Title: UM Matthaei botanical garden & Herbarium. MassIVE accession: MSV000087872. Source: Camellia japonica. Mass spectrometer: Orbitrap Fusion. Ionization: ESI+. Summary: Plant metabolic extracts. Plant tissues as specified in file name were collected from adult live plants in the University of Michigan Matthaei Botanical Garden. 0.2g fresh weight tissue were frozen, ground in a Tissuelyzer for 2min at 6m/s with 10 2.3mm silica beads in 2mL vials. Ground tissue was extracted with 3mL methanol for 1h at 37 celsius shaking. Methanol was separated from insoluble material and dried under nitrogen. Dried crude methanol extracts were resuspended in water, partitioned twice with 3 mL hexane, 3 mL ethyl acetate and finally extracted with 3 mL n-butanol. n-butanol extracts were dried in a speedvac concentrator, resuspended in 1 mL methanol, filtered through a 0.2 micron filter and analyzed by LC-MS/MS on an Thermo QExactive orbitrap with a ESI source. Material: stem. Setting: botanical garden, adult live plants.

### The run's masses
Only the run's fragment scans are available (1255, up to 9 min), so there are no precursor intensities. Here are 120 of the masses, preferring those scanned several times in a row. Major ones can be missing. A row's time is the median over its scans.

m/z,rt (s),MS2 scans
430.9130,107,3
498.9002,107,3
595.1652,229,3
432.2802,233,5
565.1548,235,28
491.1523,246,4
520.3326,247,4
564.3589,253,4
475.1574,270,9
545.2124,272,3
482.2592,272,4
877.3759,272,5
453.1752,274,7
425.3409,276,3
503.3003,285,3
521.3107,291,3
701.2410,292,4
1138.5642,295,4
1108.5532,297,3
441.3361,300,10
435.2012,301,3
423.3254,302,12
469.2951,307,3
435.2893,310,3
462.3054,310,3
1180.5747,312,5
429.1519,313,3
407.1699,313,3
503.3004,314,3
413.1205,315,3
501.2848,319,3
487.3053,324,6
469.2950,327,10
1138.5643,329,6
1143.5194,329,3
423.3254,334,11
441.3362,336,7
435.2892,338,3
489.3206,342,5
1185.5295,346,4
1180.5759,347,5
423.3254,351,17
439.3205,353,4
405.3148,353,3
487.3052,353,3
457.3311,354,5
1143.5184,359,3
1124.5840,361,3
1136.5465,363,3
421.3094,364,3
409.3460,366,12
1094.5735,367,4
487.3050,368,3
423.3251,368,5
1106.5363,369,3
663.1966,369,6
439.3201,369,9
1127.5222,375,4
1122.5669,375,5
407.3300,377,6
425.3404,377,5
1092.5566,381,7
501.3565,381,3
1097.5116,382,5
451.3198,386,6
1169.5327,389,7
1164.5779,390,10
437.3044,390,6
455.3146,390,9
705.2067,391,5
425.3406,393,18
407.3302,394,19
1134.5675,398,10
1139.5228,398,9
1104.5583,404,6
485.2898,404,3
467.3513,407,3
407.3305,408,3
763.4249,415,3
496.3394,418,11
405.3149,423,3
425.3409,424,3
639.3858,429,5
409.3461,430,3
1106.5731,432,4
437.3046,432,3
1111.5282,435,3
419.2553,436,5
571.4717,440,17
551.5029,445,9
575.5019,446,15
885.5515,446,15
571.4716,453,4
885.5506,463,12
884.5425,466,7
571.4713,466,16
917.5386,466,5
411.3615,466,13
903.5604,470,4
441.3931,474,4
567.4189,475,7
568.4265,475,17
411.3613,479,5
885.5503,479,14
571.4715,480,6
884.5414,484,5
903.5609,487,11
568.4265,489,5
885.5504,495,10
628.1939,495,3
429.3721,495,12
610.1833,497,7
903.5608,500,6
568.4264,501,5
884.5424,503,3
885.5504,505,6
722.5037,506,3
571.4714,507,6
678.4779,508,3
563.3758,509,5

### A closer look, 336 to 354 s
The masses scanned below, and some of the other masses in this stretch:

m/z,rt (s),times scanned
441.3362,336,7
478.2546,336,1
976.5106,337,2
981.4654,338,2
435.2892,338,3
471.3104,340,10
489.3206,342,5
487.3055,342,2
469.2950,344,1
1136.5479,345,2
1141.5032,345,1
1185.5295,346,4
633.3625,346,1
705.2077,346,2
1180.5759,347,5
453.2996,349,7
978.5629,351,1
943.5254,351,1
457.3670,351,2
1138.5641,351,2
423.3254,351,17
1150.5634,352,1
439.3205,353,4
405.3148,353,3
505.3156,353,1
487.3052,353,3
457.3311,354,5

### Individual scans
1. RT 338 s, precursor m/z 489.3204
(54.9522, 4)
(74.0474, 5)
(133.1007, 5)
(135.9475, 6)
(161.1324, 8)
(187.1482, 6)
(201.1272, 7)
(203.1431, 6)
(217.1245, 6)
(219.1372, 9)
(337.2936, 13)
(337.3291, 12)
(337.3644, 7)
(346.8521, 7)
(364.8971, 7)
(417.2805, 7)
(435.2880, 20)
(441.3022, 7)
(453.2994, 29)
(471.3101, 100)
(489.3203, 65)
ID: The ion is C29H45O6+. (p = 0.98).
Assigned peaks:
- 133.1007: C10H13+
- 161.1324: C12H17+
- 187.1482: C14H19+
- 201.1272: C14H17O+
- 203.1431: C14H19O+
- 219.1372: C14H19O2+
- 417.2805: C29H37O2+
- 435.2880: C29H39O3+ (loss of 3 H2O)
- 441.3022: C28H41O4+ (loss of CH4O2)
- 453.2994: C29H41O4+ (loss of 2 H2O)
- 471.3101: C29H43O5+ (loss of H2O)
- 489.3203: C29H45O6+ (precursor)

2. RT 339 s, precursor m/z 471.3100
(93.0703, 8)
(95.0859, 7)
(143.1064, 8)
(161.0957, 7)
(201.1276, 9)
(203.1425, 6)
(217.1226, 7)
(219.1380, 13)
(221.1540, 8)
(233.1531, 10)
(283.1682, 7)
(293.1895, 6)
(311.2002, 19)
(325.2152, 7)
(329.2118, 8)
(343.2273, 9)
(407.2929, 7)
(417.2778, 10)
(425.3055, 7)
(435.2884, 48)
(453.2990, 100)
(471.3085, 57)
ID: The ion is C29H43O5+. (p = 0.98).
Assigned peaks:
- 93.0703: C7H9+
- 95.0859: C7H11+
- 143.1064: C8H15O2+
- 161.0957: C11H13O+
- 201.1276: C14H17O+
- 203.1425: C14H19O+
- 217.1226: C14H17O2+
- 219.1380: C14H19O2+
- 221.1540: C14H21O2+
- 233.1531: C15H21O2+
- 283.1682: C19H23O2+ (loss of C10H20O3)
- 293.1895: C21H25O+ (loss of C8H18O4)
- 311.2002: C21H27O2+ (loss of C8H16O3)
- 325.2152: C22H29O2+ (loss of C7H14O3)
- 329.2118: C21H29O3+ (loss of C8H14O2)
- 343.2273: C22H31O3+ (loss of C7H12O2)
- 407.2929: C28H39O2+ (loss of CH2O2 + H2O)
- 417.2778: C29H37O2+ (loss of 3 H2O)
- 425.3055: C28H41O3+ (loss of CH2O2)
- 435.2884: C29H39O3+ (loss of 2 H2O)
- 453.2990: C29H41O4+ (loss of H2O)
- 471.3085: C29H43O5+ (precursor)

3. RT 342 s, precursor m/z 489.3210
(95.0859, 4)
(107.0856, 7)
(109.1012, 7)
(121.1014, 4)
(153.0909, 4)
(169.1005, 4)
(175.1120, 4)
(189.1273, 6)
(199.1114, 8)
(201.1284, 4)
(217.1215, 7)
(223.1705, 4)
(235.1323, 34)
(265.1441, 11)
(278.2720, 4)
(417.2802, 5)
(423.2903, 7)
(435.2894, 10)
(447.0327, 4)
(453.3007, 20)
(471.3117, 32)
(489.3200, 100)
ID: Best ion formula, uncertain: C29H45O6+. (p = 0.89).
Assigned peaks:
- 95.0859: C7H11+
- 107.0856: C8H11+
- 109.1012: C8H13+
- 121.1014: C9H13+
- 153.0909: C9H13O2+
- 169.1005: C13H13+
- 175.1120: C12H15O+
- 189.1273: C13H17O+
- 199.1114: C14H15O+
- 201.1284: C14H17O+
- 217.1215: C14H17O2+
- 223.1705: C14H23O2+
- 235.1323: C14H19O3+
- 265.1441: C15H21O4+
- 417.2802: C29H37O2+
- 423.2903: C28H39O3+
- 435.2894: C29H39O3+ (loss of 3 H2O)
- 453.3007: C29H41O4+ (loss of 2 H2O)
- 471.3117: C29H43O5+ (loss of H2O)
- 489.3200: C29H45O6+ (precursor)

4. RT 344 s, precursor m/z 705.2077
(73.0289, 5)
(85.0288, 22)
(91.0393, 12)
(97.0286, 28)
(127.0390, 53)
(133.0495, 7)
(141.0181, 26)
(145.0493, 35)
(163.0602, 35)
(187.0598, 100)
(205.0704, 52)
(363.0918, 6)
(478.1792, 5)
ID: The ion is C26H41O22+. (p = 0.96). Likely class: Organooxygen compounds.
Assigned peaks:
- 73.0289: C3H5O2+
- 85.0288: C4H5O2+
- 91.0393: C3H7O3+
- 97.0286: C5H5O2+
- 127.0390: C6H7O3+
- 133.0495: C5H9O4+
- 141.0181: C6H5O4+
- 145.0493: C6H9O4+
- 163.0602: C6H11O5+
- 187.0598: C8H11O5+
- 205.0704: C8H13O6+
- 363.0918: C14H19O11+

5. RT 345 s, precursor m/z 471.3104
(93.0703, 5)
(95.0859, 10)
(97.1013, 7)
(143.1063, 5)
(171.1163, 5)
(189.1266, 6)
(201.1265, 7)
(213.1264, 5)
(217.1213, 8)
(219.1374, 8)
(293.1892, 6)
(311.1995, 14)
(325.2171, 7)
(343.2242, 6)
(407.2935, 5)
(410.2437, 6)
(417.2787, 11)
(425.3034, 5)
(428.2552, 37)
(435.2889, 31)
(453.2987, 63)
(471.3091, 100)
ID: The ion is C29H43O5+. (p = 0.98).
Assigned peaks:
- 93.0703: C7H9+
- 95.0859: C7H11+
- 97.1013: C7H13+
- 143.1063: C8H15O2+
- 171.1163: C13H15+
- 219.1374: C14H19O2+
- 293.1892: C21H25O+ (loss of C8H18O4)
- 311.1995: C21H27O2+ (loss of C8H16O3)
- 325.2171: C22H29O2+ (loss of C7H14O3)
- 407.2935: C28H39O2+ (loss of CH2O2 + H2O)
- 417.2787: C29H37O2+ (loss of 3 H2O)
- 425.3034: C28H41O3+ (loss of CH2O2)
- 428.2552: C26H36O5+•
- 435.2889: C29H39O3+ (loss of 2 H2O)
- 453.2987: C29H41O4+ (loss of H2O)
- 471.3091: C29H43O5+ (precursor)

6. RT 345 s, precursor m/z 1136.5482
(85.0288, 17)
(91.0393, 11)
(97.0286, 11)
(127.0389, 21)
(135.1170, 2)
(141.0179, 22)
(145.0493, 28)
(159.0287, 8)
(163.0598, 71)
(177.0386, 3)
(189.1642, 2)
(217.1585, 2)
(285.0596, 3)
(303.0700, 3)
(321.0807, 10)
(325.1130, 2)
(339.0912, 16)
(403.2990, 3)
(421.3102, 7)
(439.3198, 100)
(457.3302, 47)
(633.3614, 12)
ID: The ion is C51H87NNaO25+. Another ion of the same compound would help confirm this. (p = 0.92).
Assigned peaks:
- 85.0288: C4H5O2+
- 91.0393: C3H7O3+
- 97.0286: C5H5O2+
- 127.0389: C6H7O3+
- 141.0179: C6H5O4+
- 145.0493: C6H9O4+
- 159.0287: C6H7O5+
- 163.0598: C6H11O5+

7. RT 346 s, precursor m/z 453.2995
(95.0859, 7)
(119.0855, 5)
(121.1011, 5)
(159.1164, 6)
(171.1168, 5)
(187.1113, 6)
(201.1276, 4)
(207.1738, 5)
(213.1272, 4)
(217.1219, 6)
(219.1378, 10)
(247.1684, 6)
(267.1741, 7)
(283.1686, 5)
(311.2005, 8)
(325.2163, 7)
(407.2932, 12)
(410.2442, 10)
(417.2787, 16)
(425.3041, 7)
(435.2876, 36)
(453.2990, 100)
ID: The ion is C29H41O4+. (p = 1.00). Likely class: Steroids and steroid derivatives.
Assigned peaks:
- 95.0859: C7H11+
- 119.0855: C9H11+
- 121.1011: C9H13+
- 159.1164: C12H15+
- 171.1168: C13H15+
- 187.1113: C13H15O+
- 201.1276: C14H17O+
- 207.1738: C14H23O+
- 213.1272: C15H17O+
- 217.1219: C14H17O2+
- 219.1378: C14H19O2+
- 247.1684: C16H23O2+
- 267.1741: C19H23O+ (loss of C10H18O3)
- 283.1686: C19H23O2+ (loss of C10H18O2)
- 311.2005: C21H27O2+ (loss of C8H14O2)
- 325.2163: C22H29O2+ (loss of C7H12O2)
- 407.2932: C28H39O2+ (loss of CH2O2)
- 410.2442: C26H34O4+•
- 417.2787: C29H37O2+ (loss of 2 H2O)
- 425.3041: C28H41O3+ (loss of CO)
- 435.2876: C29H39O3+ (loss of H2O)
- 453.2990: C29H41O4+ (precursor)

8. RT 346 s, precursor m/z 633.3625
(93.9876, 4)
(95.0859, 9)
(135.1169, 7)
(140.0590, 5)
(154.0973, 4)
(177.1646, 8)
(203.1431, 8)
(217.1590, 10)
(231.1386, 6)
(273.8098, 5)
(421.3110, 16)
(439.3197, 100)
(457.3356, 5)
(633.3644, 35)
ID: Ion C35H53O10+, likely [M+H]+ of C35H52O10; structure open. (p = 0.80). Likely class: Organooxygen compounds.
Assigned peaks:
- 95.0859: C7H11+
- 135.1169: C10H15+
- 177.1646: C13H21+
- 203.1431: C14H19O+
- 217.1590: C15H21O+
- 231.1386: C15H19O2+
- 421.3110: C29H41O2+
- 439.3197: C29H43O3+ (loss of C6H10O7)
- 633.3644: C35H53O10+ (precursor)

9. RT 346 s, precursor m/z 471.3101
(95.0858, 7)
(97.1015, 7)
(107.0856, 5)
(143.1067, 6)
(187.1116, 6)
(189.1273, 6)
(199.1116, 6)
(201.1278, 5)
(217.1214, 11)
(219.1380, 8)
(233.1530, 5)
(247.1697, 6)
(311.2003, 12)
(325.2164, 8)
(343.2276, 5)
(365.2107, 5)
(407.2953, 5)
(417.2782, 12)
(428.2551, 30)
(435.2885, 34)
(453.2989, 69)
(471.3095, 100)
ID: The ion is C29H43O5+. (p = 0.98).
Assigned peaks:
- 95.0858: C7H11+
- 97.1015: C7H13+
- 107.0856: C8H11+
- 143.1067: C8H15O2+
- 187.1116: C13H15O+
- 189.1273: C13H17O+
- 199.1116: C14H15O+
- 201.1278: C14H17O+
- 217.1214: C14H17O2+
- 219.1380: C14H19O2+
- 233.1530: C15H21O2+
- 247.1697: C16H23O2+
- 311.2003: C21H27O2+ (loss of C8H16O3)
- 325.2164: C22H29O2+ (loss of C7H14O3)
- 343.2276: C22H31O3+ (loss of C7H12O2)
- 407.2953: C28H39O2+ (loss of CH2O2 + H2O)
- 417.2782: C29H37O2+ (loss of 3 H2O)
- 428.2551: C26H36O5+•
- 435.2885: C29H39O3+ (loss of 2 H2O)
- 453.2989: C29H41O4+ (loss of H2O)
- 471.3095: C29H43O5+ (precursor)

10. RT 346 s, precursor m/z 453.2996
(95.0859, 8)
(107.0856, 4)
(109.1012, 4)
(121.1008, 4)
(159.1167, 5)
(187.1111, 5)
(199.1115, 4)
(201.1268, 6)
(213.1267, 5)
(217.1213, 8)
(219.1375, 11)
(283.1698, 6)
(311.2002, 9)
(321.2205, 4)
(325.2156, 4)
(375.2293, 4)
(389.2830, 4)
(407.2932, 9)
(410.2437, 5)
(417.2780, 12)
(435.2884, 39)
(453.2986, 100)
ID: The ion is C29H41O4+. (p = 1.00). Likely class: Steroids and steroid derivatives.
Assigned peaks:
- 95.0859: C7H11+
- 107.0856: C8H11+
- 109.1012: C8H13+
- 121.1008: C9H13+
- 159.1167: C12H15+
- 187.1111: C13H15O+
- 199.1115: C14H15O+
- 201.1268: C14H17O+
- 213.1267: C15H17O+
- 219.1375: C14H19O2+
- 283.1698: C19H23O2+ (loss of C10H18O2)
- 311.2002: C21H27O2+ (loss of C8H14O2)
- 321.2205: C23H29O+ (loss of C6H12O3)
- 325.2156: C22H29O2+ (loss of C7H12O2)
- 389.2830: C28H37O+ (loss of CH2O2 + H2O)
- 407.2932: C28H39O2+ (loss of CH2O2)
- 410.2437: C26H34O4+•
- 417.2780: C29H37O2+ (loss of 2 H2O)
- 435.2884: C29H39O3+ (loss of H2O)
- 453.2986: C29H41O4+ (precursor)

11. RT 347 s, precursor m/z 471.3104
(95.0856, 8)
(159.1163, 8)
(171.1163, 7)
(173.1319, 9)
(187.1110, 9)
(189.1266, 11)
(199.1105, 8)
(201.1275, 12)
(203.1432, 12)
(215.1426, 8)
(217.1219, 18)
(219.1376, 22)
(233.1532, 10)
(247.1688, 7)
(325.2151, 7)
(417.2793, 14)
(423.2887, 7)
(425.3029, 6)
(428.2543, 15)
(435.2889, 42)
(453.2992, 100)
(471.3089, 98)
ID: The ion is C29H43O5+. (p = 0.98).
Assigned peaks:
- 95.0856: C7H11+
- 159.1163: C12H15+
- 171.1163: C13H15+
- 173.1319: C13H17+
- 187.1110: C13H15O+
- 189.1266: C13H17O+
- 201.1275: C14H17O+
- 203.1432: C14H19O+
- 215.1426: C15H19O+
- 217.1219: C14H17O2+
- 219.1376: C14H19O2+
- 233.1532: C15H21O2+
- 247.1688: C16H23O2+
- 325.2151: C22H29O2+ (loss of C7H14O3)
- 417.2793: C29H37O2+ (loss of 3 H2O)
- 423.2887: C28H39O3+ (loss of CH4O2)
- 428.2543: C26H36O5+•
- 435.2889: C29H39O3+ (loss of 2 H2O)
- 453.2992: C29H41O4+ (loss of H2O)
- 471.3089: C29H43O5+ (precursor)

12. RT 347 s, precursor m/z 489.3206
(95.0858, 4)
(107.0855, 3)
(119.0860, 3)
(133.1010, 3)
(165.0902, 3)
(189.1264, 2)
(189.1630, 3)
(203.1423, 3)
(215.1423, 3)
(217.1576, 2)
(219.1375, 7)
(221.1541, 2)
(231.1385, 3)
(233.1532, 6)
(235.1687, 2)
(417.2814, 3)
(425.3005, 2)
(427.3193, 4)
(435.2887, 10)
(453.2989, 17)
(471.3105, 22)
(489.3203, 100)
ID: The ion is C29H45O6+. (p = 0.99).
Assigned peaks:
- 95.0858: C7H11+
- 107.0855: C8H11+
- 119.0860: C9H11+
- 133.1010: C10H13+
- 165.0902: C10H13O2+
- 203.1423: C14H19O+
- 215.1423: C15H19O+
- 219.1375: C14H19O2+
- 221.1541: C14H21O2+
- 231.1385: C15H19O2+
- 233.1532: C15H21O2+
- 235.1687: C15H23O2+
- 417.2814: C29H37O2+
- 427.3193: C28H43O3+ (loss of CH2O3)
- 435.2887: C29H39O3+ (loss of 3 H2O)
- 453.2989: C29H41O4+ (loss of 2 H2O)
- 471.3105: C29H43O5+ (loss of H2O)
- 489.3203: C29H45O6+ (precursor)

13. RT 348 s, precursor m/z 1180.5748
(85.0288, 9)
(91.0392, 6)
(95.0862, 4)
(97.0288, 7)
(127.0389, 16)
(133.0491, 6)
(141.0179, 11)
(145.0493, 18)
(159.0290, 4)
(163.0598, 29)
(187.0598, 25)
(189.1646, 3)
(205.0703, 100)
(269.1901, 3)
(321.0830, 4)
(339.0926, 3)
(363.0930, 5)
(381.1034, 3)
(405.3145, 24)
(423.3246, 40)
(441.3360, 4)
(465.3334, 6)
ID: Ion C55H90NO26+, likely [M+NH4]+ of C55H86O26; structure open. (p = 0.88).
Assigned peaks:
- 85.0288: C4H5O2+
- 91.0392: C3H7O3+
- 97.0288: C5H5O2+
- 127.0389: C6H7O3+
- 133.0491: C5H9O4+
- 141.0179: C6H5O4+
- 145.0493: C6H9O4+
- 159.0290: C6H7O5+
- 163.0598: C6H11O5+
- 187.0598: C8H11O5+
- 205.0703: C8H13O6+
- 321.0830: C12H17O10+
- 363.0930: C14H19O11+
- 405.3145: C29H41O+
- 423.3246: C29H43O2+
- 441.3360: C29H45O3+

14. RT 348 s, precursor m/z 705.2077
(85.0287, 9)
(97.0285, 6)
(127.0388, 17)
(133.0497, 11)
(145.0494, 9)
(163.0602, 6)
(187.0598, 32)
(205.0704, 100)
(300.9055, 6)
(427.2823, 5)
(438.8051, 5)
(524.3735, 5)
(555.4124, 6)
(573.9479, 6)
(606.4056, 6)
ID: The ion is C26H41O22+. (p = 0.96). Likely class: Organooxygen compounds.
Assigned peaks:
- 85.0287: C4H5O2+
- 97.0285: C5H5O2+
- 127.0388: C6H7O3+
- 133.0497: C5H9O4+
- 145.0494: C6H9O4+
- 163.0602: C6H11O5+
- 187.0598: C8H11O5+
- 205.0704: C8H13O6+

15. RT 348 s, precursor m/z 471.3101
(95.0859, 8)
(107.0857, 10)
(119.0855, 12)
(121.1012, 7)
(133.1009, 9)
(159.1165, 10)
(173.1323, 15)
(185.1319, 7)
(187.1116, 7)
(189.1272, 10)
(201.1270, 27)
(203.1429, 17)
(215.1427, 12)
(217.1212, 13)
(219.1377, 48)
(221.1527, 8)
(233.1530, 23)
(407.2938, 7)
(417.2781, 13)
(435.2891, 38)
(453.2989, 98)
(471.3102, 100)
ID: The ion is C29H43O5+. (p = 0.98).
Assigned peaks:
- 95.0859: C7H11+
- 107.0857: C8H11+
- 119.0855: C9H11+
- 121.1012: C9H13+
- 133.1009: C10H13+
- 159.1165: C12H15+
- 173.1323: C13H17+
- 185.1319: C14H17+
- 187.1116: C13H15O+
- 189.1272: C13H17O+
- 201.1270: C14H17O+
- 203.1429: C14H19O+
- 215.1427: C15H19O+
- 219.1377: C14H19O2+
- 221.1527: C14H21O2+
- 233.1530: C15H21O2+
- 407.2938: C28H39O2+ (loss of CH2O2 + H2O)
- 417.2781: C29H37O2+ (loss of 3 H2O)
- 435.2891: C29H39O3+ (loss of 2 H2O)
- 453.2989: C29H41O4+ (loss of H2O)
- 471.3102: C29H43O5+ (precursor)

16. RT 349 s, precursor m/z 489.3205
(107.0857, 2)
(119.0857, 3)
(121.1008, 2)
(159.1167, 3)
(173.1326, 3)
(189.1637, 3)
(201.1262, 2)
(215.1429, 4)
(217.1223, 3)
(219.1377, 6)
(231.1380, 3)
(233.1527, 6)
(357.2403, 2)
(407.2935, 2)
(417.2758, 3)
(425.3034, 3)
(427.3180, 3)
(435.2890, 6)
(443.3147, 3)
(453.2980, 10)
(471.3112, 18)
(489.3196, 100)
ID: The ion is C29H45O6+. (p = 0.99).
Assigned peaks:
- 107.0857: C8H11+
- 119.0857: C9H11+
- 121.1008: C9H13+
- 159.1167: C12H15+
- 173.1326: C13H17+
- 189.1637: C14H21+
- 215.1429: C15H19O+
- 217.1223: C14H17O2+
- 219.1377: C14H19O2+
- 231.1380: C15H19O2+
- 233.1527: C15H21O2+
- 407.2935: C28H39O2+
- 425.3034: C28H41O3+ (loss of CH2O2 + H2O)
- 435.2890: C29H39O3+ (loss of 3 H2O)
- 443.3147: C28H43O4+ (loss of CH2O2)
- 471.3112: C29H43O5+ (loss of H2O)
- 489.3196: C29H45O6+ (precursor)

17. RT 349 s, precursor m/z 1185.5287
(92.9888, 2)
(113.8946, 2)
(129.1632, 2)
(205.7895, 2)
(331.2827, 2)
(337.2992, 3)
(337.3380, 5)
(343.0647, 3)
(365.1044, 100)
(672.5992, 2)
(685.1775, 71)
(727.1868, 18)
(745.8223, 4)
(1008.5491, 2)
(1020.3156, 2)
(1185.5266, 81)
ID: Comes out with scan 13, and the two masses fit one molecule, C55H86O26, as [M+NH4]+ there and [M+Na]+ here. So this ion is probably C55H86NaO26+.
Assigned peaks:
- 365.1044: C12H22NaO11+
- 685.1775: C24H38NaO21+
- 1185.5266: C55H86NaO26+ (precursor)

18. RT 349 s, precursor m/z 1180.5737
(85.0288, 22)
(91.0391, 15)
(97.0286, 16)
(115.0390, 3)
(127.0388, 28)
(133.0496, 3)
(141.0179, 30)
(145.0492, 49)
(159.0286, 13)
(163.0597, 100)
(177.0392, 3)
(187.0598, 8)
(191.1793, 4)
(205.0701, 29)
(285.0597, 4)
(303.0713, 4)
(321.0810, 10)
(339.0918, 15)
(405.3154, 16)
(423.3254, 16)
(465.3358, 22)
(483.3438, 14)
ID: Ion C55H90NO26+, likely [M+NH4]+ of C55H86O26; structure open. (p = 0.94).
Assigned peaks:
- 85.0288: C4H5O2+
- 91.0391: C3H7O3+
- 97.0286: C5H5O2+
- 127.0388: C6H7O3+
- 141.0179: C6H5O4+
- 145.0492: C6H9O4+
- 159.0286: C6H7O5+
- 163.0597: C6H11O5+
- 187.0598: C8H11O5+
- 205.0701: C8H13O6+
- 303.0713: C12H15O9+
- 321.0810: C12H17O10+
- 339.0918: C12H19O11+
- 405.3154: C29H41O+
- 423.3254: C29H43O2+
- 465.3358: C31H45O3+

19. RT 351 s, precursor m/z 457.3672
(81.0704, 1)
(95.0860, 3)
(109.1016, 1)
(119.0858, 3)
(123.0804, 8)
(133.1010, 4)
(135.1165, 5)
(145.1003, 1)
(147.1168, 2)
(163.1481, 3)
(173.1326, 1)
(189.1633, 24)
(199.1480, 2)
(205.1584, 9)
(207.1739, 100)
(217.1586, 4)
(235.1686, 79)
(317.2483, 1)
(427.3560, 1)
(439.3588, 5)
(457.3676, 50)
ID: The ion is C30H49O3+. (p = 1.00). Likely class: Prenol lipids.
Assigned peaks:
- 123.0804: C8H11O+
- 135.1165: C10H15+
- 189.1633: C14H21+
- 205.1584: C14H21O+
- 207.1739: C14H23O+
- 217.1586: C15H21O+
- 235.1686: C15H23O2+
- 439.3588: C30H47O2+ (loss of H2O)
- 457.3676: C30H49O3+ (precursor)

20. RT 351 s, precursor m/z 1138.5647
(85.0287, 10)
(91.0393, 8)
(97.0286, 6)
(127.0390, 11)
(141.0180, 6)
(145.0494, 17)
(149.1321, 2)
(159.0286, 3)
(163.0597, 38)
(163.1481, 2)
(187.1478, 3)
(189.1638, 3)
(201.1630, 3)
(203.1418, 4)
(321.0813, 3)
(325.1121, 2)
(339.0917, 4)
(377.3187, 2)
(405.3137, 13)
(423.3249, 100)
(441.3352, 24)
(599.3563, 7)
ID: Ion C53H88NO25+, likely [M+NH4]+ of C53H84O25; structure open. (p = 0.95). Likely class: Prenol lipids.
Assigned peaks:
- 85.0287: C4H5O2+
- 91.0393: C3H7O3+
- 97.0286: C5H5O2+
- 127.0390: C6H7O3+
- 141.0180: C6H5O4+
- 145.0494: C6H9O4+
- 163.0597: C6H11O5+
- 405.3137: C29H41O+
- 423.3249: C29H43O2+
- 441.3352: C29H45O3+

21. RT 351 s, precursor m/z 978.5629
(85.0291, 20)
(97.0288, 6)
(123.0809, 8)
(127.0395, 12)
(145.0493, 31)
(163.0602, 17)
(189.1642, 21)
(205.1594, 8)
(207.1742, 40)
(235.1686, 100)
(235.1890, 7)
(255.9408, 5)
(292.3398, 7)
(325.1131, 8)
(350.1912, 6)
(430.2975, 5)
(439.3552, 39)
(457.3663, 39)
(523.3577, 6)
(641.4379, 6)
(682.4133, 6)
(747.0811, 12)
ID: Ion C48H84NO19+, likely [M+NH4]+ of C48H80O19; structure open. This scan alone may not settle the call. (p = 0.85).
Assigned peaks:
- 85.0291: C4H5O2+
- 97.0288: C5H5O2+
- 123.0809: C8H11O+
- 127.0395: C6H7O3+
- 145.0493: C6H9O4+
- 163.0602: C6H11O5+
- 189.1642: C14H21+
- 205.1594: C14H21O+
- 207.1742: C14H23O+
- 235.1686: C15H23O2+
- 325.1131: C12H21O10+
- 350.1912: C26H24N+
- 430.2975: C26H40NO4+
- 457.3663: C30H49O3+

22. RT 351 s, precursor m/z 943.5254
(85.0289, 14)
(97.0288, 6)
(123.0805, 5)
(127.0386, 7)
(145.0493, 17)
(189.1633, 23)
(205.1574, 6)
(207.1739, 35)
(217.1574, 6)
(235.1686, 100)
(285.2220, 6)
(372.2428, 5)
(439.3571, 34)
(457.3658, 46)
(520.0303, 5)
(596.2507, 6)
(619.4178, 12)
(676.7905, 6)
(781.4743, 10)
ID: Elutes with scan 21, and together they fit one molecule, C48H80O19, as [M+NH4]+ there and [M+H-H2O]+ here. So this ion is probably C48H79O18+.
Assigned peaks:
- 85.0289: C4H5O2+
- 97.0288: C5H5O2+
- 123.0805: C8H11O+
- 127.0386: C6H7O3+
- 145.0493: C6H9O4+
- 189.1633: C14H21+
- 207.1739: C14H23O+
- 235.1686: C15H23O2+
- 285.2220: C20H29O+
- 439.3571: C30H47O2+
- 457.3658: C30H49O3+
- 781.4743: C42H69O13+ (loss of C6H10O5)

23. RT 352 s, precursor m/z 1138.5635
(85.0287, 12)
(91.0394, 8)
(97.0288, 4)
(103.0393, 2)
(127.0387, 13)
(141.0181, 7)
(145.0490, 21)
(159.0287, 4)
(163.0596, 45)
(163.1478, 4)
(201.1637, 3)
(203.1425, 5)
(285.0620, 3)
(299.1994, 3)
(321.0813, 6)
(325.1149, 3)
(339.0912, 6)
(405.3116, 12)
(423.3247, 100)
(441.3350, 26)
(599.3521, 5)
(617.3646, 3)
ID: Ion C53H88NO25+, likely [M+NH4]+ of C53H84O25; structure open. (p = 0.96). Likely class: Prenol lipids.
Assigned peaks:
- 85.0287: C4H5O2+
- 91.0394: C3H7O3+
- 127.0387: C6H7O3+
- 141.0181: C6H5O4+
- 145.0490: C6H9O4+
- 163.0596: C6H11O5+
- 203.1425: C14H19O+
- 321.0813: C12H17O10+
- 339.0912: C12H19O11+
- 423.3247: C29H43O2+
- 441.3350: C29H45O3+

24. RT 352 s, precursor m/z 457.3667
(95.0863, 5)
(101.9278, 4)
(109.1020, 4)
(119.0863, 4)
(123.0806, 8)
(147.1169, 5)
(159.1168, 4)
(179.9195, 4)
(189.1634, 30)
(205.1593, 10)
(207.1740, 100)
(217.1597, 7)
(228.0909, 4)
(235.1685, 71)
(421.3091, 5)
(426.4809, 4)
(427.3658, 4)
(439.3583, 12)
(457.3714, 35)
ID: The ion is C30H49O3+. (p = 1.00). Likely class: Prenol lipids.
Assigned peaks:
- 95.0863: C7H11+
- 109.1020: C8H13+
- 123.0806: C8H11O+
- 147.1169: C11H15+
- 159.1168: C12H15+
- 189.1634: C14H21+
- 205.1593: C14H21O+
- 207.1740: C14H23O+
- 217.1597: C15H21O+
- 235.1685: C15H23O2+
- 439.3583: C30H47O2+ (loss of H2O)
- 457.3714: C30H49O3+ (precursor)

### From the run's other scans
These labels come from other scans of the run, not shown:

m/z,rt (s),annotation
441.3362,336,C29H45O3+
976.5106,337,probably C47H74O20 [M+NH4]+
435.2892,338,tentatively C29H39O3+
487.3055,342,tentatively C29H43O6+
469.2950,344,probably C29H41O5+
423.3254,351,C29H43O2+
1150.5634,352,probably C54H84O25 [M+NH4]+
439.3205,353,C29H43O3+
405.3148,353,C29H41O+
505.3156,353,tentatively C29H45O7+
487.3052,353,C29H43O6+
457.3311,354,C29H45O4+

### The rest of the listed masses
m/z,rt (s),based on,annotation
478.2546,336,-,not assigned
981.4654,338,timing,probably [M+Na]+ of the molecule that gives 976.5106 (C47H74O20)
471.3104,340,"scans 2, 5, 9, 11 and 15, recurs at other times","C29H43O5+ (perhaps background, or a peak's tail)"
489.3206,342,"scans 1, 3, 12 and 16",C29H45O6+
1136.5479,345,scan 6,probably C51H87NNaO25+
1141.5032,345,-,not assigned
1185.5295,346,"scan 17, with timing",probably [M+Na]+ of the molecule that gives 1180.5759 (C55H86O26)
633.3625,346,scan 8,probably C35H52O10 [M+H]+
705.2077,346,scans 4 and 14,C26H41O22+
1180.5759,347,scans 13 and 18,probably C55H86O26 [M+NH4]+
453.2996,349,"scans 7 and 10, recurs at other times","C29H41O4+ (perhaps background, or a peak's tail)"
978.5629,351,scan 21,probably C48H80O19 [M+NH4]+
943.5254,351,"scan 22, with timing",probably [M+H-H2O]+ of the molecule that gives 978.5629 (C48H80O19)
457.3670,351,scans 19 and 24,C30H49O3+
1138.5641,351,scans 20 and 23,probably C53H84O25 [M+NH4]+

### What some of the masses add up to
- At 337 s, 2 masses probably come from one molecule, C47H74O20: 976.5106 [M+NH4]+ and 981.4654 [M+Na]+.
- At 347 s, 2 masses probably come from one molecule, C55H86O26: 1180.5759 [M+NH4]+ and 1185.5295 [M+Na]+.
- At 351 s, 2 masses probably come from one molecule, C48H80O19: 978.5629 [M+NH4]+ and 943.5254 [M+H-H2O]+.